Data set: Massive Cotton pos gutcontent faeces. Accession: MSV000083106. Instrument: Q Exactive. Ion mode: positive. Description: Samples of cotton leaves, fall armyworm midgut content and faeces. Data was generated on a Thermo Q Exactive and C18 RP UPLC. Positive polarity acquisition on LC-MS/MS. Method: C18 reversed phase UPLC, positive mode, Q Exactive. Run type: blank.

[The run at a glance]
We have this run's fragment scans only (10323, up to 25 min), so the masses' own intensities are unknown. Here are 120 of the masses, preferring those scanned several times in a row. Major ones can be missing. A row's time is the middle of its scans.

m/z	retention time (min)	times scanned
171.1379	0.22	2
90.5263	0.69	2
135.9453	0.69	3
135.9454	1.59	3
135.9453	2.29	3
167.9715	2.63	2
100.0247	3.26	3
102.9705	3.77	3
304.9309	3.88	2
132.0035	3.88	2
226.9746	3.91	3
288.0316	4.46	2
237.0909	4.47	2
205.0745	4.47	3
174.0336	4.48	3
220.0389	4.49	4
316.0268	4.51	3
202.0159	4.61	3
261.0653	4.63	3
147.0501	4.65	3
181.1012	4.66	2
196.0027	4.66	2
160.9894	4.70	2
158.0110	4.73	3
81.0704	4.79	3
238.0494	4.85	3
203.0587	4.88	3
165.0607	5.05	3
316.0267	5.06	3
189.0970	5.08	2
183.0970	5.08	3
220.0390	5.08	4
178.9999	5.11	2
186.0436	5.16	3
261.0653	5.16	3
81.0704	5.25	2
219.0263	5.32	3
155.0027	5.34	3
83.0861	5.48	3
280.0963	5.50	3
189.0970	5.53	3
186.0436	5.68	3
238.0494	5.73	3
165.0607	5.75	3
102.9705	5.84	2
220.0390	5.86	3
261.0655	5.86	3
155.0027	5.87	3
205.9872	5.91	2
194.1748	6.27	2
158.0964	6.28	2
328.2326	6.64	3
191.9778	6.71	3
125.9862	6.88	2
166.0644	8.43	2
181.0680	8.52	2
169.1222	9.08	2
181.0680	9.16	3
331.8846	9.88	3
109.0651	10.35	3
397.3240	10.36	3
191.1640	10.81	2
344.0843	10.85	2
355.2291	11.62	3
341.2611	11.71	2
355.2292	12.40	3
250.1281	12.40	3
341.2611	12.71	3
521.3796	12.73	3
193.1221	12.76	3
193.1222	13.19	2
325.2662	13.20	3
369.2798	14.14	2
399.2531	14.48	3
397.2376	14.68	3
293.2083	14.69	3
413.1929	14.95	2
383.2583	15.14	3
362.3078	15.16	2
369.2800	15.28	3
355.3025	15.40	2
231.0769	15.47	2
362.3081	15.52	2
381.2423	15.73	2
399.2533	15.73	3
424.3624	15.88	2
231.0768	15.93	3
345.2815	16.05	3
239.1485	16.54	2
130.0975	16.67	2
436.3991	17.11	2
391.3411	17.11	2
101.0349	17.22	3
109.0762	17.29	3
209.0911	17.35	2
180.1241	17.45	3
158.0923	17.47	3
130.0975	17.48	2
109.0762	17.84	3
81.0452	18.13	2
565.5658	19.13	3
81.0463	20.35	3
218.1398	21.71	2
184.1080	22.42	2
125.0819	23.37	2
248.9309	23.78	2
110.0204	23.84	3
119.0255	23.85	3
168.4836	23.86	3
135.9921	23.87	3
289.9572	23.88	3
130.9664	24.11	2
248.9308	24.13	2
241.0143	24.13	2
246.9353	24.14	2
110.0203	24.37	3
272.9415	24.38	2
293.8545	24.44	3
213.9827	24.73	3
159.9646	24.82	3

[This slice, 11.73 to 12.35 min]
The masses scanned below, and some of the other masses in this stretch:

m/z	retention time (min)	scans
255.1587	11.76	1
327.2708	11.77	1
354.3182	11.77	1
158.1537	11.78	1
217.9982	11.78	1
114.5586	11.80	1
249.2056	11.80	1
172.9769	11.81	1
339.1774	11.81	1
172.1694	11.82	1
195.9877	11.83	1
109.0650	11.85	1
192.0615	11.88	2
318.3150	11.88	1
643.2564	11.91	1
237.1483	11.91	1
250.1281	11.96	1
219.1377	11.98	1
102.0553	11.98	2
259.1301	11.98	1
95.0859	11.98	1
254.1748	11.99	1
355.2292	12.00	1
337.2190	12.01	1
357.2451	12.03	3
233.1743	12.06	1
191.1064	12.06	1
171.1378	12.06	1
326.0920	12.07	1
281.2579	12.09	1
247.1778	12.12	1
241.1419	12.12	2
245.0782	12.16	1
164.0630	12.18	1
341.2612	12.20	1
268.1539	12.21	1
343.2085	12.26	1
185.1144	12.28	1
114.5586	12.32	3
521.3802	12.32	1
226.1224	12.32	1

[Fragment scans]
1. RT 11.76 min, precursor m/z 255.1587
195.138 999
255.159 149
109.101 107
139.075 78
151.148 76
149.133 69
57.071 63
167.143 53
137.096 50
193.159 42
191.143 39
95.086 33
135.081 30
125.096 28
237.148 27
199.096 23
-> Peaks explained: 195.138 C12H19O2+, 151.148 C11H19+, 149.133 C11H17+, 139.075 C8H11O2+, 109.101 C8H13+, 57.071 C4H9+. Ion C14H23O4+, likely [M+H]+ of C14H22O4; structure open. (p = 0.91)

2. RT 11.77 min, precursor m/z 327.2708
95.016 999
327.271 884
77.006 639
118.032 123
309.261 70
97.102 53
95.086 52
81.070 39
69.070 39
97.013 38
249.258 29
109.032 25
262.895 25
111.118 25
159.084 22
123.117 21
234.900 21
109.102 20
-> Fragments with one fitting formula: 97.102 C7H13+, 95.086 C7H11+. No formula scored well. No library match.

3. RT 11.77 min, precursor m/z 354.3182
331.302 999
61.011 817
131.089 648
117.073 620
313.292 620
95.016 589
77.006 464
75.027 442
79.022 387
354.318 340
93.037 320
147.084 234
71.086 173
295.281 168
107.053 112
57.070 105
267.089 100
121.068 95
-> Fragments with one fitting formula: 71.086 C5H11+, 57.070 C4H9+. No formula scored well. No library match.

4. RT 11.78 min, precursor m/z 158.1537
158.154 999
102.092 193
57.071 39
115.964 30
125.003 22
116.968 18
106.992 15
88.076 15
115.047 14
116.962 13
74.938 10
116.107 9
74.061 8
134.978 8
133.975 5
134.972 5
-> Precursor loses C4H8 to 102.092. The ion is C9H20NO+. A better scan would help confirm this. (p = 0.91).
Candidates for C9H19NO [M+H]+, with the chance of each: 24% Nonanamide, CCCCCCCCC(N)=O; 3% N-pentan-2-ylbutanamide, CCCC(=O)NC(C)CCC; 73% other

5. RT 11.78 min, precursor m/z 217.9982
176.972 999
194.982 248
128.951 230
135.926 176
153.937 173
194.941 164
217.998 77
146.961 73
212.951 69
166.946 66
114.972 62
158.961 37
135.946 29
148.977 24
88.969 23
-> Reads as inorganic or metal-containing ion. (p = 0.80)

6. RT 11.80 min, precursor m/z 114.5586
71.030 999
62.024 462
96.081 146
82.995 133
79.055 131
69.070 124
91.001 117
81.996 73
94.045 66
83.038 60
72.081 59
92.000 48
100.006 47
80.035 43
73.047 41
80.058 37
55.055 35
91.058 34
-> No formula scored well. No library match.

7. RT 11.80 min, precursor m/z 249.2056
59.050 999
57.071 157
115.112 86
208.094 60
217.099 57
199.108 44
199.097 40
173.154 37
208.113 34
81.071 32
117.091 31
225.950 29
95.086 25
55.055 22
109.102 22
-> Ion C13H29O4+, likely [M+H]+ of C13H28O4; structure open. (p = 0.95). Class: Organooxygen compounds.
Candidates for C13H28O4 [M+H]+, with the chance of each: 11% Tri(propylene glycol) butyl ether, CCCCOCC(C)OCC(C)OCC(C)O; 4% 2-[2-(2-butoxypropoxy)propoxy]propan-1-ol, CCCCOC(C)COC(C)COC(C)CO; 3% 3-[3-(3-butoxypropoxy)propoxy]propan-1-ol, CCCCOCCCOCCCOCCCO; 82% other

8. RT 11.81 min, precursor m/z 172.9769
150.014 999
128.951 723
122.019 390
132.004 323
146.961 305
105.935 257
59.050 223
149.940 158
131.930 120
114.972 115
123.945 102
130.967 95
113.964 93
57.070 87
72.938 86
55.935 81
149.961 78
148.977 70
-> Reads as inorganic or metal-containing ion. (p = 0.80)

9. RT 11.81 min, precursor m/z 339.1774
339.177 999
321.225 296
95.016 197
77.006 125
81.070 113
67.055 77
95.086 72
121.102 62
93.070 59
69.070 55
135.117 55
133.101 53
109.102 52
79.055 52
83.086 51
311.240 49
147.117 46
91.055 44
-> Fragments with one fitting formula: 121.102 C9H13+, 95.086 C7H11+, 93.070 C7H9+, 81.070 C6H9+, 67.055 C5H7+. No formula scored well. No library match.

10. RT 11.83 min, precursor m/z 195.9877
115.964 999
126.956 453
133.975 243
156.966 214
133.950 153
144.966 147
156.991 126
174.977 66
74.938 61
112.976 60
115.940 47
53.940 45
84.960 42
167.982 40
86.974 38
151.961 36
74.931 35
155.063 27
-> Reads as inorganic or metal-containing ion. (p = 0.80)

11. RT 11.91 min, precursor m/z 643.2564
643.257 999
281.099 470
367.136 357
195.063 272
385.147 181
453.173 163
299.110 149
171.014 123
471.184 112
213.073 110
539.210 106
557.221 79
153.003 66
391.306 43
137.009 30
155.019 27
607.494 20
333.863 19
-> Peaks explained: 453.173 C20H30NaO10+, 385.147 C16H26NaO9+, 367.136 C16H24NaO8+, 299.110 C12H20NaO7+, 281.099 C12H18NaO6+, 195.063 C8H12NaO4+. Likely CC(O)CC(=O)OC(C)CC(=O)OC(C)CC(=O)OC(C)CC(=O)OC(C)CC(=O)OC(C)CC(=O)OC(C)CC(=O)O (C28H44O15, [M+Na]+). (p = 0.78).
Candidates for C28H44O15 [M+Na]+, with the chance of each: 78% CC(O)CC(=O)OC(C)CC(=O)OC(C)CC(=O)OC(C)CC(=O)OC(C)CC(=O)OC(C)CC(=O)OC(C)CC(=O)O; 22% other

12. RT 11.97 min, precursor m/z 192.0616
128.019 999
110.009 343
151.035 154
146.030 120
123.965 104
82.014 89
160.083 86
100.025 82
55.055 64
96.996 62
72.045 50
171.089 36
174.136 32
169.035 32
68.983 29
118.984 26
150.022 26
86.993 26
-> No formula scored well. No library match.

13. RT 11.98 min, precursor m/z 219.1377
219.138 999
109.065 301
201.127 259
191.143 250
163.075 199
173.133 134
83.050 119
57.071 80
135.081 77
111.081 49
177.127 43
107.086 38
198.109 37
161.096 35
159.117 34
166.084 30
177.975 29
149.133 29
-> Peaks explained: 201.127 C14H17O+, 191.143 C13H19O+, 109.065 C7H9O+. The ion is C14H19O2+. (p = 1.00)

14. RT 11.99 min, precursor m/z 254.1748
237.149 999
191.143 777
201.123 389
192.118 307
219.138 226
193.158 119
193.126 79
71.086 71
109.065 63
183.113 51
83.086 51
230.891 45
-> Assigned product ions: 237.149 C14H21O3+, 193.158 C13H21O+, 191.143 C13H19O+. Ion C14H24NO3+, likely [M+NH4]+ of C14H20O3; structure open. (p = 0.93)

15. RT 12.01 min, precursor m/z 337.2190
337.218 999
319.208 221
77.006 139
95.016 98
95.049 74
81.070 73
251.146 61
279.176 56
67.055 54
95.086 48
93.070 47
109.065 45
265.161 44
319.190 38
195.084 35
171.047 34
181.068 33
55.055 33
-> Fragments with one fitting formula: 95.086 C7H11+, 95.049 C6H7O+, 93.070 C7H9+, 81.070 C6H9+, 67.055 C5H7+. No formula scored well. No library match.

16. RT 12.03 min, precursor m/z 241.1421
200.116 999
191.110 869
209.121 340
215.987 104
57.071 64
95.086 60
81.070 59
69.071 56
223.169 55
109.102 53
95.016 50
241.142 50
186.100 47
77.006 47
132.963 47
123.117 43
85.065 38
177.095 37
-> Fragments with one fitting formula: 109.102 C8H13+, 95.086 C7H11+, 81.070 C6H9+, 69.071 C5H9+, 57.071 C4H9+. No formula scored well. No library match.

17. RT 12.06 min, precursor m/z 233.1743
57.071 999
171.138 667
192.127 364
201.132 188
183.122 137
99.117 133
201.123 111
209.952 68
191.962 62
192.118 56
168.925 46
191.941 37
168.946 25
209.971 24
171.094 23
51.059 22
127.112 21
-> Assigned product ions: 171.138 C10H19O2+, 99.117 C7H15+, 57.071 C4H9+. Ion C12H25O4+, likely [M+H]+ of C12H24O4; structure open. (p = 0.80).
Candidates for C12H24O4 [M+H]+, with the chance of each: 34% 2-(2-hydroxyethoxy)ethyl octanoate, CCCCCCCC(=O)OCCOCCO; 18% 2-(2-hydroxyethoxy)ethyl 6-methylheptanoate, CC(C)CCCCC(=O)OCCOCCO; 48% other

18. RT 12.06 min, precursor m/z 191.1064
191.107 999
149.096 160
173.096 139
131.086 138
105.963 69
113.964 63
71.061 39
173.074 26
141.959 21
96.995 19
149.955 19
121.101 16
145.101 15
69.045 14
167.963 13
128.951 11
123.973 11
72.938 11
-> The ion is C12H15O2+. (p = 0.99)

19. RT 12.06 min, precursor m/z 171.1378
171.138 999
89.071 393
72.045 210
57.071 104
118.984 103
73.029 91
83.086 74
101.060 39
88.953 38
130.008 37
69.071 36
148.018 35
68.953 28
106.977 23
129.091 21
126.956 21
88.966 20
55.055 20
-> Fragments: 129.091 C7H13O2+, 101.060 C5H9O2+, 83.086 C6H11+, 73.029 C3H5O2+, 69.071 C5H9+, 57.071 C4H9+. Ion C10H19O2+, likely [M+H]+ of C10H18O2; structure open.

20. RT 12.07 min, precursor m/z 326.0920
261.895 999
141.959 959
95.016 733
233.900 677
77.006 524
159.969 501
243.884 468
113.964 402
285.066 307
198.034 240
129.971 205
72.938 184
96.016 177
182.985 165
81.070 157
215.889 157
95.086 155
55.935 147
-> Fragments with one fitting formula: 95.086 C7H11+, 81.070 C6H9+. No formula scored well. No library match.

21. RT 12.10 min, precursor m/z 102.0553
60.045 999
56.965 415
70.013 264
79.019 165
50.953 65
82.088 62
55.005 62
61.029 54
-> The ion is C4H8NO2+. (p = 0.99) Class: Carboxylic acids and derivatives.

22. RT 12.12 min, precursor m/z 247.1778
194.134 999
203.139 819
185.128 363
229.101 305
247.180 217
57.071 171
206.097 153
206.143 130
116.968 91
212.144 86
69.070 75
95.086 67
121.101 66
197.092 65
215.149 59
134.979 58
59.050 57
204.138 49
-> The ion is C13H24N2NaO+. Another ion of the same compound would help confirm this. Much of the strong signal is not assigned to this ion.

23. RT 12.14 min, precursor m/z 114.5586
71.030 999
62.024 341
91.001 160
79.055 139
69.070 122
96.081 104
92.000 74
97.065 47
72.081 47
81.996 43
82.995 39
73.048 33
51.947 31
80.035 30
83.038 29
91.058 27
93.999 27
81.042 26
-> No formula scored well. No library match.

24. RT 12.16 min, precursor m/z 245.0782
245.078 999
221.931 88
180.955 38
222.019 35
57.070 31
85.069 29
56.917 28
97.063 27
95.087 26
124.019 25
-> The ion is C12H14NaO4+. Another ion of the same compound would help confirm this.

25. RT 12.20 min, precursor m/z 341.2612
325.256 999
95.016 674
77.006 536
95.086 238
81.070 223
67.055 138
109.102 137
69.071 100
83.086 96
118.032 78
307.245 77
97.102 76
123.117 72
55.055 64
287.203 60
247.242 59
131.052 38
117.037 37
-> Fragments with one fitting formula: 109.102 C8H13+, 95.086 C7H11+, 81.070 C6H9+, 69.071 C5H9+, 67.055 C5H7+. No formula scored well. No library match.

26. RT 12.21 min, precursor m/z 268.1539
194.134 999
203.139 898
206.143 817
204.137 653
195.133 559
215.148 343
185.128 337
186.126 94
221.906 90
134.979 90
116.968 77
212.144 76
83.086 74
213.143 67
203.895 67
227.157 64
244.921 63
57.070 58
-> Fragments with one fitting formula: 83.086 C6H11+, 57.070 C4H9+. No formula scored well. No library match.

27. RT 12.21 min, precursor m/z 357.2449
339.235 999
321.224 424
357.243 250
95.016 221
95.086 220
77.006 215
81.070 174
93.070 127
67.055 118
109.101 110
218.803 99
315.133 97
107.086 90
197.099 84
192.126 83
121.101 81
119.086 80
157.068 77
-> Precursor loses H2O to 339.235, 2 H2O to 321.224. Fragments with one fitting formula: 109.101 C8H13+, 95.086 C7H11+, 93.070 C7H9+, 81.070 C6H9+, 67.055 C5H7+. No formula scored well. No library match.

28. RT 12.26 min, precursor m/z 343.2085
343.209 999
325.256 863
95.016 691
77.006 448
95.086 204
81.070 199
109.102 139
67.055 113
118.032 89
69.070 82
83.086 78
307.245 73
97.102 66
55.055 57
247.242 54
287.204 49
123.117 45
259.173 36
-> Fragments with one fitting formula: 109.102 C8H13+, 95.086 C7H11+, 81.070 C6H9+, 69.070 C5H9+, 67.055 C5H7+. No formula scored well. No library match.

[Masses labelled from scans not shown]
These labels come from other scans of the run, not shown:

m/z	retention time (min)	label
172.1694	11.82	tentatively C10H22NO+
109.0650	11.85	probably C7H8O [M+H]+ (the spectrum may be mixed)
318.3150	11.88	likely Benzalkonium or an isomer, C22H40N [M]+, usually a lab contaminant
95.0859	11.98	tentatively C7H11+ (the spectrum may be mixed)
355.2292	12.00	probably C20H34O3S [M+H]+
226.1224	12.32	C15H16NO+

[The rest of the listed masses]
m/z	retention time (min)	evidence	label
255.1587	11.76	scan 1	probably C14H22O4 [M+H]+
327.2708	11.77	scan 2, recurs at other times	no label (perhaps background, or a peak's tail)
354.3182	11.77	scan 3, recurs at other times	no label (perhaps background, or a peak's tail)
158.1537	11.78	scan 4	probably C9H20NO+
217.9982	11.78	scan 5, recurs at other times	probably an inorganic or metal-containing ion (perhaps background, or a peak's tail)
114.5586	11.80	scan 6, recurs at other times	no label (perhaps background, or a peak's tail)
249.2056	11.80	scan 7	probably C13H28O4 [M+H]+
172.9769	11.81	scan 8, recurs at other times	probably an inorganic or metal-containing ion (perhaps background, or a peak's tail)
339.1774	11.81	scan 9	no label
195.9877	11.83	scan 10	probably an inorganic or metal-containing ion
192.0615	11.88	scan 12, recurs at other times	no label (perhaps background, or a peak's tail)
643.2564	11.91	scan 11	likely CC(O)CC(=O)OC(C)CC(=O)OC(C)CC(=O)OC(C)CC(=O)OC(C)CC(=O)OC(C)CC(=O)OC(C)CC(=O)O, C28H44O15 [M+Na]+, usually a lab contaminant
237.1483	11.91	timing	probably [M+H]+ of the molecule that gives 254.1748 (C14H20O3)
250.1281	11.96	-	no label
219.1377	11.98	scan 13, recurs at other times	C14H19O2+ (perhaps background, or a peak's tail)
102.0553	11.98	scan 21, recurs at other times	C4H8NO2+ (perhaps background, or a peak's tail)
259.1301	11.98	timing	probably [M+Na]+ of the molecule that gives 254.1748 (C14H20O3)
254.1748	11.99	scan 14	probably C14H20O3 [M+NH4]+
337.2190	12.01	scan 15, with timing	probably [M+H-H2O]+ of the molecule that gives 355.2292 (C20H34O3S)
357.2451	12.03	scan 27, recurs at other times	no label (perhaps background, or a peak's tail)
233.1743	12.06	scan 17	probably C12H24O4 [M+H]+
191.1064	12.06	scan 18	C12H15O2+
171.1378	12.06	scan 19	probably C10H18O2 [M+H]+
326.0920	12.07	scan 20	no label
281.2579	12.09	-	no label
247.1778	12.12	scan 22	probably C13H24N2NaO+ (the spectrum may be mixed)
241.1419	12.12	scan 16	no label
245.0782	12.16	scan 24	probably C12H14NaO4+
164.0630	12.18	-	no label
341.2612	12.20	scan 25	no label
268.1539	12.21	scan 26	no label
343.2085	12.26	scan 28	no label
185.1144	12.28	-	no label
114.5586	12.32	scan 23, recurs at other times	no label (perhaps background, or a peak's tail)
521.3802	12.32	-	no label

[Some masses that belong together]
- At 11.99 min, 3 masses probably come from one molecule, C14H20O3: 254.1748 [M+NH4]+, 237.1483 [M+H]+ and 259.1301 [M+Na]+.
- At 12.00 min, 2 masses probably come from one molecule, C20H34O3S: 355.2292 [M+H]+ and 337.2190 [M+H-H2O]+.